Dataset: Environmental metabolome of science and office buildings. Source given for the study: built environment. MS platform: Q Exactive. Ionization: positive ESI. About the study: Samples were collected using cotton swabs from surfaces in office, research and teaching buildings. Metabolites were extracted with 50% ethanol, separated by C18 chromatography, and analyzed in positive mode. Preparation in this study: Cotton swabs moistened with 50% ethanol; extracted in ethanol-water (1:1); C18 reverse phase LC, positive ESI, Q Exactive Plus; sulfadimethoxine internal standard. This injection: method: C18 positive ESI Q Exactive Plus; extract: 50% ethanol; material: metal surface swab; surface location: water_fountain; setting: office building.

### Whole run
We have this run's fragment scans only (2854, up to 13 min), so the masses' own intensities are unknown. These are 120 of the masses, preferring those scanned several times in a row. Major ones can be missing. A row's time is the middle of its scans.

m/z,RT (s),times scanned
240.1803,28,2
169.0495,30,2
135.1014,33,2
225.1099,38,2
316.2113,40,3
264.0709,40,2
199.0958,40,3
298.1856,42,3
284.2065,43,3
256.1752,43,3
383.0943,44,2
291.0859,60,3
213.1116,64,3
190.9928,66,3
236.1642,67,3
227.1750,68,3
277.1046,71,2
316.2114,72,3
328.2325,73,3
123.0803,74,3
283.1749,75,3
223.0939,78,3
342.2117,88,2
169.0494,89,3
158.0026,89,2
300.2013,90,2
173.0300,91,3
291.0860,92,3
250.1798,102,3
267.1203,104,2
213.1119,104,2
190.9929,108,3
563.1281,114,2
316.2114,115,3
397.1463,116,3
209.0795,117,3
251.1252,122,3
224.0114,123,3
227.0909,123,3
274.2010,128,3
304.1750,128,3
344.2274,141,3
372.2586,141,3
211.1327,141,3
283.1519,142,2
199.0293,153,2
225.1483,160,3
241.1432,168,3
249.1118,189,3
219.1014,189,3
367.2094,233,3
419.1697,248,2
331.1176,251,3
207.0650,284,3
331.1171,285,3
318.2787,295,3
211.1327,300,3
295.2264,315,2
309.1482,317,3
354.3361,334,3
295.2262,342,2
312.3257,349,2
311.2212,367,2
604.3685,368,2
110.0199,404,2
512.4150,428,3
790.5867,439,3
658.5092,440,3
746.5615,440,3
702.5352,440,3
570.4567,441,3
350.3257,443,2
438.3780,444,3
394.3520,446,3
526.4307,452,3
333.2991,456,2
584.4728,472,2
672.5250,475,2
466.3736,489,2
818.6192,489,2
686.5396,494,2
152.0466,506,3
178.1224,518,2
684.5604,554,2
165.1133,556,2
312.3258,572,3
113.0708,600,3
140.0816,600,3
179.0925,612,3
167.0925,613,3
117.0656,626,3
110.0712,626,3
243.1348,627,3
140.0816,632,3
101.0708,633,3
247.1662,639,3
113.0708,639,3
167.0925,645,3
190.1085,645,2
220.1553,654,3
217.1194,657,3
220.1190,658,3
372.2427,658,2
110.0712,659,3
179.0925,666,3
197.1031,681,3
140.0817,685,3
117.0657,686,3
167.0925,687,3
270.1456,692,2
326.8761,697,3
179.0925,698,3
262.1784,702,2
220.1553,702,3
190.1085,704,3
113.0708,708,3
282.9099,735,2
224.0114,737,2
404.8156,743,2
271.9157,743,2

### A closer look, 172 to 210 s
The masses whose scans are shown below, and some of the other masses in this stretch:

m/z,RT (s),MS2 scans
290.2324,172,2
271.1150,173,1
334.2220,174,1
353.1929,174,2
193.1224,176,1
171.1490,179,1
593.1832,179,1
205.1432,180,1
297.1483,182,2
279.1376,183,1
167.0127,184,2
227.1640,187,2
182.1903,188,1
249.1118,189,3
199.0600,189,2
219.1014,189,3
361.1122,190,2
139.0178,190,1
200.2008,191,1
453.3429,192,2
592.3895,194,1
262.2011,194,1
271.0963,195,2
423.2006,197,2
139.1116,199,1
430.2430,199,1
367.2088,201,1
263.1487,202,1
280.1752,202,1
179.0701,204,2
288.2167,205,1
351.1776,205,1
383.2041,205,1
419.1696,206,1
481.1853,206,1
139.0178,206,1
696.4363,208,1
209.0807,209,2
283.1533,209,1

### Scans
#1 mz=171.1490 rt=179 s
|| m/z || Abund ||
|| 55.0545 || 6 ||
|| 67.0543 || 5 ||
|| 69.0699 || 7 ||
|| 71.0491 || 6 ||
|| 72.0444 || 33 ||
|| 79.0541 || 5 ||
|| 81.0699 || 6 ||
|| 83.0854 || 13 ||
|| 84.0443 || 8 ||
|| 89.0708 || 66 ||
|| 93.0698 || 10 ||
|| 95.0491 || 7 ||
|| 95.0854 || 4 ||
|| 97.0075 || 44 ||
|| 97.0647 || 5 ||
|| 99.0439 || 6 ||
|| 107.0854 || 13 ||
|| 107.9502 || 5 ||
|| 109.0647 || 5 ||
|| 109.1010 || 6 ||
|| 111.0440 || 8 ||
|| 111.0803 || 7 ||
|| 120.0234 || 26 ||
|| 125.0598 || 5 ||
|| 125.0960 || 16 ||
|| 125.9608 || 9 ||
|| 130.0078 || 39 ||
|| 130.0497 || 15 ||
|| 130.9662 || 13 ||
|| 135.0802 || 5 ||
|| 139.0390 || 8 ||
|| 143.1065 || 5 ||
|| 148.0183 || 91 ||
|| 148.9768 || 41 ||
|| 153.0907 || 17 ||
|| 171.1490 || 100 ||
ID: Ion formula C9H19N2O+; adduct and structure open. A better scan would help confirm this. Some main peaks are unassigned, so the spectrum may be mixed.

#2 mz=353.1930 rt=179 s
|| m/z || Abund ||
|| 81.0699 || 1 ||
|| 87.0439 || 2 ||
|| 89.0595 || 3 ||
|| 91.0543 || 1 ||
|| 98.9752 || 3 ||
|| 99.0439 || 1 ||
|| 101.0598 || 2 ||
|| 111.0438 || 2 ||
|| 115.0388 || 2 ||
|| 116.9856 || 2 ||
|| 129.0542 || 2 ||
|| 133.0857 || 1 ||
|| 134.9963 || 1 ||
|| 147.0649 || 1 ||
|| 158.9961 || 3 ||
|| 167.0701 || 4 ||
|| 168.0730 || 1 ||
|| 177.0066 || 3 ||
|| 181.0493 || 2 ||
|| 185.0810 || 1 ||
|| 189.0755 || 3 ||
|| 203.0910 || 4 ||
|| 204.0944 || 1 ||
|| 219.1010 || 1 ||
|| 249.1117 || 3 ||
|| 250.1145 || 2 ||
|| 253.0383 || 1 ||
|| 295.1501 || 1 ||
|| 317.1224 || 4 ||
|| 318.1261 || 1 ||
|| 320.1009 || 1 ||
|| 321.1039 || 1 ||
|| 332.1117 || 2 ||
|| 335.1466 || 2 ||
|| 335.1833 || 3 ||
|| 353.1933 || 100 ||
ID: Likely formula C17H30O6 ([M+Na]+, ion C17H30NaO6+). (p = 0.77).
Peaks:
  81.0699 C6H9+
  87.0439 C4H7O2+
  89.0595 C4H9O2+
  91.0543 C7H7+
  99.0439 C5H7O2+
  101.0598 C5H9O2+
  111.0438 C6H7O2+
  115.0388 C5H7O3+
  129.0542 C6H9O3+
  133.0857 C6H13O3+
  147.0649 C6H11O4+
  167.0701 C9H11O3+
  181.0493 C9H9O4+
  185.0810 C9H13O4+
  189.0755 C8H13O5+
  203.0910 C9H15O5+
  335.1833 C17H28NaO5+ (H2O lost)
  353.1933 C17H30NaO6+ (precursor)

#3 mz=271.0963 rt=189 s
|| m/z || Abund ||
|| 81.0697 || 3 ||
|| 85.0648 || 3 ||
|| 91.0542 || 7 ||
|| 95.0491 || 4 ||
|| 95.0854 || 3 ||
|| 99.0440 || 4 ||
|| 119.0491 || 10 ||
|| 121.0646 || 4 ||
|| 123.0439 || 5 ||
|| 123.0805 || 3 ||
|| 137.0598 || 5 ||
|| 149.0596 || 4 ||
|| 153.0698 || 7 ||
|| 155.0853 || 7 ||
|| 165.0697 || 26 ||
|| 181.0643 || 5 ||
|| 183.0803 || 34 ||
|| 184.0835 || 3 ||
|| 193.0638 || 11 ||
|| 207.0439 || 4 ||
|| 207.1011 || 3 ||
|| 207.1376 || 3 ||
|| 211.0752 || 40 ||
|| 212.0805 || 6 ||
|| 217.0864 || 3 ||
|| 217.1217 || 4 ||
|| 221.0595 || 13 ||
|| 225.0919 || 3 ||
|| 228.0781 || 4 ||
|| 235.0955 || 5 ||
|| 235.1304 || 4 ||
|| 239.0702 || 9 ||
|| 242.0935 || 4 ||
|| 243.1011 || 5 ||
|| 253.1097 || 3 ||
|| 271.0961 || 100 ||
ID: [M+H]+ of C16H14O4; a weak lead is COc1cc(C=Cc2ccc(O)c(C=O)c2)ccc1O or something close to it. (p = 0.50).
Structure candidates for C16H14O4 [M+H]+, most likely first:
  COc1cc(C=Cc2ccc(O)c(C=O)c2)ccc1O, p=0.12
  COc1cc(C=Cc2ccc(O)cc2)cc(C=O)c1O (in silico), p=0.05
  other, p=0.83
Peaks:
  81.0697 C6H9+
  85.0648 C5H9O+
  91.0542 C7H7+
  95.0491 C6H7O+
  99.0440 C5H7O2+
  119.0491 C8H7O+
  121.0646 C8H9O+
  123.0439 C7H7O2+
  123.0805 C8H11O+
  137.0598 C8H9O2+
  149.0596 C9H9O2+
  153.0698 C12H9+
  155.0853 C12H11+
  165.0697 C13H9+
  181.0643 C13H9O+ (C3H6O3 lost)
  183.0803 C13H11O+ (C3H4O3 lost)
  193.0638 C14H9O+ (C2H6O3 lost)
  211.0752 C14H11O2+ (C2H4O2 lost)
  217.0864 C13H13O3+ (C3H2O lost)
  221.0595 C15H9O2+
  228.0781 C14H12O3+•
  239.0702 C15H11O3+ (CH4O lost)
  242.0935 C15H14O3+•
  243.1011 C15H15O3+ (CO lost)
  271.0961 C16H15O4+ (precursor)

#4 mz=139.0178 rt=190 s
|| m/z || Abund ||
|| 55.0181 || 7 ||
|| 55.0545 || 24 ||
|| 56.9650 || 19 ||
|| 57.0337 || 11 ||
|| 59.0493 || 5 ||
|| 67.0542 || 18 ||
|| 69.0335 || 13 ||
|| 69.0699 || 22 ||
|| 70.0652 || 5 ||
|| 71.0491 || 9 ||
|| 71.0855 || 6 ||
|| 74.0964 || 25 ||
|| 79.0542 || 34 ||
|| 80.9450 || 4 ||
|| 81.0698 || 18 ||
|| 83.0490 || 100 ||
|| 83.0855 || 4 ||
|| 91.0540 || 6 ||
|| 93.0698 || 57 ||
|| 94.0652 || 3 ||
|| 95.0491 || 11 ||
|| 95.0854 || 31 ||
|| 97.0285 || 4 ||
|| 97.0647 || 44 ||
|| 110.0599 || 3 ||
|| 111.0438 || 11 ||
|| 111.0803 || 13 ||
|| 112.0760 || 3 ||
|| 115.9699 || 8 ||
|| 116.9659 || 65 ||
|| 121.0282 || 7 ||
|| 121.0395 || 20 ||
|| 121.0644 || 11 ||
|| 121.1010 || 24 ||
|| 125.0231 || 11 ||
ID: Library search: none. No formula scored well. Small ions: 57.0337 C3H5O+, 55.0545 C4H7+.

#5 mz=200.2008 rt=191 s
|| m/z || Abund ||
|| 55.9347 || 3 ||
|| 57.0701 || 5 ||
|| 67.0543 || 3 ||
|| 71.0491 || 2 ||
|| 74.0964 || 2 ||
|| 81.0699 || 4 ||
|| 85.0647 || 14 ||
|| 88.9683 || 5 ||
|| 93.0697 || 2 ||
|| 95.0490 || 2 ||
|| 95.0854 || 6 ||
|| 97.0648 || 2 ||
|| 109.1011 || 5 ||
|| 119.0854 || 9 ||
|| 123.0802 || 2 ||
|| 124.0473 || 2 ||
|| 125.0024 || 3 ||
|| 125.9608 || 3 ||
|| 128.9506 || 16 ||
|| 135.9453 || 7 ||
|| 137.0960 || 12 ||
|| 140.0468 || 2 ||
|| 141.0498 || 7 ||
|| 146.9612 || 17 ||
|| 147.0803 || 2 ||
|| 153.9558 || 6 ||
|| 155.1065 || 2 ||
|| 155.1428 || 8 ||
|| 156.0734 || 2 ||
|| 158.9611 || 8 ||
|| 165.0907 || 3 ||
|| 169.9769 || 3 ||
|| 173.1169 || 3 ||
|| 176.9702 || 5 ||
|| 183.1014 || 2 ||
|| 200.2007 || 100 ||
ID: Best ion formula, uncertain: C12H26NO+.

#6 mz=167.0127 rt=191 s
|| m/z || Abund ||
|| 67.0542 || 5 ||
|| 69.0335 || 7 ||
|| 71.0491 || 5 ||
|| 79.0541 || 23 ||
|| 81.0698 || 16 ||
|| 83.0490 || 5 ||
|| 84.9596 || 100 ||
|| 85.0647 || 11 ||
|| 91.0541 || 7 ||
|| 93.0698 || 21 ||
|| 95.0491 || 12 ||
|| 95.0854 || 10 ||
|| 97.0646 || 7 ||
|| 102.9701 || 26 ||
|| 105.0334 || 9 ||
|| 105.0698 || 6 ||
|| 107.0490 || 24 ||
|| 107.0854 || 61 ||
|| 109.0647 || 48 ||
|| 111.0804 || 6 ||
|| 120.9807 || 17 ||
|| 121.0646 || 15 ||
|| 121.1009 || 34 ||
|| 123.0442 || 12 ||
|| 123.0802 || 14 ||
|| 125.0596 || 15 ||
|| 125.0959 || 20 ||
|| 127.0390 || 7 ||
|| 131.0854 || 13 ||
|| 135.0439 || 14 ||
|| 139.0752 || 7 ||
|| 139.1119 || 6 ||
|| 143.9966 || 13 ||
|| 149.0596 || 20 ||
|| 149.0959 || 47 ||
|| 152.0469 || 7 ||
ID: Probably not a sample metabolite as such: calcium adduct ion, CaC5H7N2O2+. (p = 0.54)

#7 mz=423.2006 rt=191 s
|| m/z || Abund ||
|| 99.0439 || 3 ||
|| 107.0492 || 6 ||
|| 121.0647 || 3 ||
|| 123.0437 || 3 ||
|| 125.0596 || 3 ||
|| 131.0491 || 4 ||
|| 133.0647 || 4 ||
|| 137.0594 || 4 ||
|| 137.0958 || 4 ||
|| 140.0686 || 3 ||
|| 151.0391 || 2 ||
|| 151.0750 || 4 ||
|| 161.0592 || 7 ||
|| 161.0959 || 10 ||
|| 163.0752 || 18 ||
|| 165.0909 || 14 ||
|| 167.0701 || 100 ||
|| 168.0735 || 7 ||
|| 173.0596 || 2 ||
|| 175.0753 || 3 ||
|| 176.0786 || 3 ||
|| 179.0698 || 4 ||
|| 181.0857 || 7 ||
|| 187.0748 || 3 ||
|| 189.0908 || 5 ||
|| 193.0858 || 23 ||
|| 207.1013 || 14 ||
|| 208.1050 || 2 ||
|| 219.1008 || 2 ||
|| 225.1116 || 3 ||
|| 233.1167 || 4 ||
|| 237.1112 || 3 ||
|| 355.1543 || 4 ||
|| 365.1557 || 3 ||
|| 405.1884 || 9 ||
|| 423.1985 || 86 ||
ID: Ion formula C22H31O8+; adduct and structure open. A better scan would help confirm this. (p = 0.93).
Peaks:
  107.0492 C7H7O+
  131.0491 C9H7O+
  137.0594 C8H9O2+
  137.0958 C9H13O+
  161.0592 C10H9O2+
  161.0959 C11H13O+
  163.0752 C10H11O2+
  165.0909 C10H13O2+
  167.0701 C9H11O3+
  181.0857 C10H13O3+
  189.0908 C12H13O2+
  193.0858 C11H13O3+
  207.1013 C12H15O3+
  355.1543 C21H23O5+
  423.1985 C22H31O8+ (precursor)

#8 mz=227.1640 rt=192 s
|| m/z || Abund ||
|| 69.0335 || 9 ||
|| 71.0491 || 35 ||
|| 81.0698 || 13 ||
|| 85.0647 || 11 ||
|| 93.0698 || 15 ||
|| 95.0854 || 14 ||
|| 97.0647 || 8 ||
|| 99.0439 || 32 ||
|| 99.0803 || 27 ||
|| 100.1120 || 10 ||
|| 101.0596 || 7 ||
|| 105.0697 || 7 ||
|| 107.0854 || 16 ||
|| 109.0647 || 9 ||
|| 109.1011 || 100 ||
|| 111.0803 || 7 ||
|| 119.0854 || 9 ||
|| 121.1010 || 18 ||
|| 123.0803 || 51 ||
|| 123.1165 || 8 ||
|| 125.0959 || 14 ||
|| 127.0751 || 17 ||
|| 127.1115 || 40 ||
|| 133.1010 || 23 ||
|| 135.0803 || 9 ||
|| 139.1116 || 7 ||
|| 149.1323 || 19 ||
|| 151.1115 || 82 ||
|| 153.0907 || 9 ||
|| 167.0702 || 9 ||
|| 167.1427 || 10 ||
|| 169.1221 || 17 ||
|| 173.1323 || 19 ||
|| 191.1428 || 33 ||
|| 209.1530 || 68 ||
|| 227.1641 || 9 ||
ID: Likely formula C13H22O3 ([M+H]+, ion C13H23O3+). (p = 0.90).
Structure candidates for C13H22O3 [M+H]+, most likely first:
  6,6-dimethyl-2,5,10-undecanetrione, CC(=O)CCCC(C)(C)C(=O)CCC(C)=O, p=0.17
  other, p=0.83
Peaks:
  69.0335 C4H5O+
  71.0491 C4H7O+
  81.0698 C6H9+
  85.0647 C5H9O+
  93.0698 C7H9+
  95.0854 C7H11+
  97.0647 C6H9O+
  99.0439 C5H7O2+
  99.0803 C6H11O+
  101.0596 C5H9O2+
  105.0697 C8H9+
  107.0854 C8H11+
  109.0647 C7H9O+
  109.1011 C8H13+
  111.0803 C7H11O+
  119.0854 C9H11+
  121.1010 C9H13+
  123.0803 C8H11O+
  123.1165 C9H15+
  125.0959 C8H13O+
  127.0751 C7H11O2+
  127.1115 C8H15O+
  133.1010 C10H13+
  139.1116 C9H15O+ (C4H8O2 lost)
  149.1323 C11H17+ (C2H6O3 lost)
  151.1115 C10H15O+ (C3H8O2 lost)
  153.0907 C9H13O2+ (C4H10O lost)
  167.1427 C11H19O+ (C2H4O2 lost)
  169.1221 C10H17O2+ (C3H6O lost)
  173.1323 C13H17+ (3 H2O lost)
  191.1428 C13H19O+ (2 H2O lost)
  209.1530 C13H21O2+ (H2O lost)
  227.1641 C13H23O3+ (precursor)

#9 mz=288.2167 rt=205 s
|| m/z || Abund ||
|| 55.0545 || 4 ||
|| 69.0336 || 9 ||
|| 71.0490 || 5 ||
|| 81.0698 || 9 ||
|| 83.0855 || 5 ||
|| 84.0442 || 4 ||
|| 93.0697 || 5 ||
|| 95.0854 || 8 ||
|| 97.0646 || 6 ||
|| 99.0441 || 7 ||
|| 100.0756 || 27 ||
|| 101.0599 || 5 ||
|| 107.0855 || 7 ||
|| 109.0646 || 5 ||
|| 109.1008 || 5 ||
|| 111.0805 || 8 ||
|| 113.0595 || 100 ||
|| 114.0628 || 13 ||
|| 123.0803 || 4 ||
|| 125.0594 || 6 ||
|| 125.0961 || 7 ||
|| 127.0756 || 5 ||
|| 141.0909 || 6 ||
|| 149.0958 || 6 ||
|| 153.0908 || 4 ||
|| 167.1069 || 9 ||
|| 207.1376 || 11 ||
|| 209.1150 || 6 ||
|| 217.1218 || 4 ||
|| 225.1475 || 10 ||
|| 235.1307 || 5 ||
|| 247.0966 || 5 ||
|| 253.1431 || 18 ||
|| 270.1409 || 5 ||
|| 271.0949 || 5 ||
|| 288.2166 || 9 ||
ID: Best ion formula, uncertain: C15H30NO4+. (p = 0.81).
Peaks:
  55.0545 C4H7+
  69.0336 C4H5O+
  71.0490 C4H7O+
  81.0698 C6H9+
  83.0855 C6H11+
  93.0697 C7H9+
  95.0854 C7H11+
  97.0646 C6H9O+
  99.0441 C5H7O2+
  101.0599 C5H9O2+
  107.0855 C8H11+
  109.0646 C7H9O+
  109.1008 C8H13+
  111.0805 C7H11O+
  113.0595 C6H9O2+
  123.0803 C8H11O+
  125.0594 C7H9O2+
  125.0961 C8H13O+
  127.0756 C7H11O2+
  141.0909 C8H13O2+
  149.0958 C10H13O+
  153.0908 C9H13O2+
  207.1376 C13H19O2+
  225.1475 C13H21O3+
  288.2166 C15H30NO4+ (precursor)

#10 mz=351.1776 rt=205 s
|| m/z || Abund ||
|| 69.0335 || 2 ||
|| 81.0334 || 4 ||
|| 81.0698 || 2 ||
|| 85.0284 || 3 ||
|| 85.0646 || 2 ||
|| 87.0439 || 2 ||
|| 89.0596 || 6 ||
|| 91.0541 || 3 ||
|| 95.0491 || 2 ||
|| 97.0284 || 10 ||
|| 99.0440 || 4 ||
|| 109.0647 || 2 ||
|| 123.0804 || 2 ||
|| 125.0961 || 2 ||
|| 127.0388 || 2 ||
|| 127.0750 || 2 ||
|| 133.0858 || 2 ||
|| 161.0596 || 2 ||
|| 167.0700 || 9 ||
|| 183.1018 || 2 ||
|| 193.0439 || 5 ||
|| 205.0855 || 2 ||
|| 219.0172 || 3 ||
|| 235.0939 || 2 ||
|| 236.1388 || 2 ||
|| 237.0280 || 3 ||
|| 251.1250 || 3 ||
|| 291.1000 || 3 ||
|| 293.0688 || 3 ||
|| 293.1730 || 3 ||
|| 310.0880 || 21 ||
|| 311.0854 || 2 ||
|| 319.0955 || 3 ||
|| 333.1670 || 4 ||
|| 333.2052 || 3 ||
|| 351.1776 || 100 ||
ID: Likely formula C17H28O6 ([M+Na]+, ion C17H28NaO6+). (p = 0.92).
Peaks:
  69.0335 C4H5O+
  81.0334 C5H5O+
  81.0698 C6H9+
  85.0284 C4H5O2+
  85.0646 C5H9O+
  87.0439 C4H7O2+
  89.0596 C4H9O2+
  91.0541 C7H7+
  95.0491 C6H7O+
  97.0284 C5H5O2+
  99.0440 C5H7O2+
  109.0647 C7H9O+
  123.0804 C8H11O+
  125.0961 C8H13O+
  127.0388 C6H7O3+
  127.0750 C7H11O2+
  133.0858 C6H13O3+
  161.0596 C10H9O2+
  167.0700 C9H11O3+
  183.1018 C10H15O3+
  235.0939 C11H16NaO4+
  251.1250 C12H20NaO4+
  333.1670 C17H26NaO5+ (H2O lost)
  351.1776 C17H28NaO6+ (precursor)

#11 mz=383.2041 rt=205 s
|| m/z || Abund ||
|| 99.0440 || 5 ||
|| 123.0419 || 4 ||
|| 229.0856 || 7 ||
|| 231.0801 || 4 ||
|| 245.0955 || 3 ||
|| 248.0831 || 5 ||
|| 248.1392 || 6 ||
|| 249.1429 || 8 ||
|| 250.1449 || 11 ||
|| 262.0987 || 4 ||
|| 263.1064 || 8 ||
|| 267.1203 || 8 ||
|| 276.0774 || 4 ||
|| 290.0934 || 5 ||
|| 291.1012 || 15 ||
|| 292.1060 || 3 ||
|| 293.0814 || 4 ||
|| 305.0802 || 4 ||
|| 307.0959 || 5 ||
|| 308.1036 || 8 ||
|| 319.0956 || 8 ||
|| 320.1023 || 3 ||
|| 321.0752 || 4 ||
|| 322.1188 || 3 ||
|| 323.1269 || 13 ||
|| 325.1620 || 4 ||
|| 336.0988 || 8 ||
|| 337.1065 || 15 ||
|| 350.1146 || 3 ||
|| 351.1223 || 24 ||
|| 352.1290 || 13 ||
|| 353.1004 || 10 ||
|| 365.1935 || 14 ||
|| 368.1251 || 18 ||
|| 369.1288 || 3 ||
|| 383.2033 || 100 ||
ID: Best ion formula, uncertain: C18H32NaO7+. A better scan would help confirm this.

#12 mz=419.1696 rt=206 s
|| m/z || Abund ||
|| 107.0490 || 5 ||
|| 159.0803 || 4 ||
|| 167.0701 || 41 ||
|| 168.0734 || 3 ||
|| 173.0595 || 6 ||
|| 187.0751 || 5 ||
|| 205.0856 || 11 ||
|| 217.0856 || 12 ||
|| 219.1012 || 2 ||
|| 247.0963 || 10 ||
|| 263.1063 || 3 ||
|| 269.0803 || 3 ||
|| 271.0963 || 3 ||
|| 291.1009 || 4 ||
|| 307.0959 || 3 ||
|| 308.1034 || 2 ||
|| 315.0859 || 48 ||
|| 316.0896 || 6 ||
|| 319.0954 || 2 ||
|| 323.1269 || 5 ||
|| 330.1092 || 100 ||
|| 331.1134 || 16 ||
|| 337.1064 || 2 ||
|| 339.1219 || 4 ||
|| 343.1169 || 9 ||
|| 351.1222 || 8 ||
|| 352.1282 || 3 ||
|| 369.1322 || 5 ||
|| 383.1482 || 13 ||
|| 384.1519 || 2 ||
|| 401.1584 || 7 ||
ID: Likely syringaresinol, COc1cc(C2OCC3C(c4cc(OC)c(O)c(OC)c4)OCC23)cc(OC)c1O or a close isomer (C22H26O8, [M+H]+). (p = 0.80).
Structure candidates for C22H26O8 [M+H]+, most likely first:
  syringaresinol, COc1cc(C2OCC3C(c4cc(OC)c(O)c(OC)c4)OCC23)cc(OC)c1O, p=0.43
  other, p=0.57
Peaks:
  107.0490 C7H7O+
  167.0701 C9H11O3+
  173.0595 C11H9O2+
  187.0751 C12H11O2+
  205.0856 C12H13O3+
  217.0856 C13H13O3+
  247.0963 C14H15O4+
  291.1009 C19H15O3+
  315.0859 C17H15O6+
  323.1269 C20H19O4+
  330.1092 C18H18O6+•
  343.1169 C19H19O6+ (C3H8O2 lost)
  351.1222 C21H19O5+
  369.1322 C21H21O6+
  383.1482 C22H23O6+ (2 H2O lost)
  401.1584 C22H25O7+ (H2O lost)

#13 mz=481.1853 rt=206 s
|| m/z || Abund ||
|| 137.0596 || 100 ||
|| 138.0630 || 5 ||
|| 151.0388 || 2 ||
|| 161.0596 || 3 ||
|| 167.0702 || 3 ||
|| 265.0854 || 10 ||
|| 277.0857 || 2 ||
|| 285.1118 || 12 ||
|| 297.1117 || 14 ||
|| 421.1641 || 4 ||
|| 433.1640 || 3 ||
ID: Best ion formula, uncertain: C27H29O8+. (p = 0.86).
Peaks:
  137.0596 C8H9O2+
  265.0854 C17H13O3+
  285.1118 C17H17O4+
  297.1117 C18H17O4+
  421.1641 C25H25O6+ (C2H4O2 lost)

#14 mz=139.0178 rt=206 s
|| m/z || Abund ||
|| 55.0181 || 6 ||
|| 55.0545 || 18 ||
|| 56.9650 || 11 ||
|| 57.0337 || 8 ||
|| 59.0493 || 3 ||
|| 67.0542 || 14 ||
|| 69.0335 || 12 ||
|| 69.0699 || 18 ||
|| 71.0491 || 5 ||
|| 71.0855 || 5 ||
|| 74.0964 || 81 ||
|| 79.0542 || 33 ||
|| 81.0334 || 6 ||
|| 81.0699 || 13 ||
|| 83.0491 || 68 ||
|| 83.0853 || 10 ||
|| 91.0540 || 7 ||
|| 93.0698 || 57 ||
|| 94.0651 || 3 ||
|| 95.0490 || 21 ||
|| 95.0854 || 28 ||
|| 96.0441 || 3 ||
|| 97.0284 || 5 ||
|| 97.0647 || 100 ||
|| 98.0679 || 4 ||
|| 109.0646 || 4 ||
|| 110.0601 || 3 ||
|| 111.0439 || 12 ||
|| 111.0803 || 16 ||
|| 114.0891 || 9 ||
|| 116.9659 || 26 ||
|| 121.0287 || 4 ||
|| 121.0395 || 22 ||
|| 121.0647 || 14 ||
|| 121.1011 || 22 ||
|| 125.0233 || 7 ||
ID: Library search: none. No formula scored well. Small ions: 57.0337 C3H5O+, 55.0545 C4H7+.

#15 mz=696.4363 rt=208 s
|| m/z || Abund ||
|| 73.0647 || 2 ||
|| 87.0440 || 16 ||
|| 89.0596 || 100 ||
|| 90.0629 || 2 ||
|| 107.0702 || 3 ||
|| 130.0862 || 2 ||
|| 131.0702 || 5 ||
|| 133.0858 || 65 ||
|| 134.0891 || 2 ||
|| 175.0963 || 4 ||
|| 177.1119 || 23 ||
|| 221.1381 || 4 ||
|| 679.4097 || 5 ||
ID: Likely HO-PEG15-OH, OCCOCCOCCOCCOCCOCCOCCOCCOCCOCCOCCOCCOCCOCCOCCO (C30H62O16, [M+NH4]+). (p = 0.89).
Structure candidates for C30H62O16 [M+NH4]+, most likely first:
  HO-PEG15-OH, OCCOCCOCCOCCOCCOCCOCCOCCOCCOCCOCCOCCOCCOCCOCCO, p=0.89
  other, p=0.11
Peaks:
  87.0440 C4H7O2+
  89.0596 C4H9O2+ (piece *CCOCCO)
  131.0702 C6H11O3+
  133.0858 C6H13O3+ (piece *CCOCCOCCO)
  177.1119 C8H17O4+ (piece *CCOCCOCCOCCO)
  679.4097 C30H63O16+ (NH3 lost)

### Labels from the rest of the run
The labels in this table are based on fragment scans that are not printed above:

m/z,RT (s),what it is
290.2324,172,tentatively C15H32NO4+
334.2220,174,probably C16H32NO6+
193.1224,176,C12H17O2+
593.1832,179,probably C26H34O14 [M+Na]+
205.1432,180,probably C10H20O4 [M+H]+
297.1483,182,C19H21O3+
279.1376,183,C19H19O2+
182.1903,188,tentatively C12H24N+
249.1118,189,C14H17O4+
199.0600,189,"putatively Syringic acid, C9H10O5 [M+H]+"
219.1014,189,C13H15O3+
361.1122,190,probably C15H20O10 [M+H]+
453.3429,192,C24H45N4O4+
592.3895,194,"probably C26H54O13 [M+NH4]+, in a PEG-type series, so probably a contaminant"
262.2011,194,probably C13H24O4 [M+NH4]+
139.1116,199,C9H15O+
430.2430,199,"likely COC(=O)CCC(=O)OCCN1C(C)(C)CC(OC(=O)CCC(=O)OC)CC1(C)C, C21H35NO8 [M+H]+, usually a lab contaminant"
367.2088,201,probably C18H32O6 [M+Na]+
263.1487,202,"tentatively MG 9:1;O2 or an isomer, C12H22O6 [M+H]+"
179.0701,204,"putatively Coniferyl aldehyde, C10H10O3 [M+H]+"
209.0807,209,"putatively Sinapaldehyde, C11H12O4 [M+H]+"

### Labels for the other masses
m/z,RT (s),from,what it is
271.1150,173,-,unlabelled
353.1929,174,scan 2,probably C17H30O6 [M+Na]+
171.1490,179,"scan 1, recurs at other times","probably C9H19N2O+ (the spectrum may be mixed) (perhaps background, or a peak's tail)"
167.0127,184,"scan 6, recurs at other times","probably a calcium adduct ion (perhaps background, or a peak's tail)"
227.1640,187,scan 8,probably C13H22O3 [M+H]+
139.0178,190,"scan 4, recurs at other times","unlabelled (perhaps background, or a peak's tail)"
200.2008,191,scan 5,tentatively C12H26NO+
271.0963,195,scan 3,"tentatively COc1cc(C=Cc2ccc(O)c(C=O)c2)ccc1O or an isomer, C16H14O4 [M+H]+"
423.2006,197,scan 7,probably C22H31O8+
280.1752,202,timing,probably [M+NH4]+ of the molecule that gives 263.1487 (tentatively MG 9:1;O2 or an isomer)
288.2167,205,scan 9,tentatively C15H30NO4+
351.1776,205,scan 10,probably C17H28O6 [M+Na]+
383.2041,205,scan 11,tentatively C18H32NaO7+
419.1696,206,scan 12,"likely syringaresinol or an isomer, C22H26O8 [M+H]+"
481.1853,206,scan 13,tentatively C27H29O8+
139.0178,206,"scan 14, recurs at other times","unlabelled (perhaps background, or a peak's tail)"
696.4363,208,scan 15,"likely HO-PEG15-OH, C30H62O16 [M+NH4]+, usually a lab contaminant"
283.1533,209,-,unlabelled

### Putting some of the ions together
- At 202 s, 2 masses probably come from one molecule, tentatively MG 9:1;O2 or an isomer (C12H22O6): 263.1487 [M+H]+ and 280.1752 [M+NH4]+.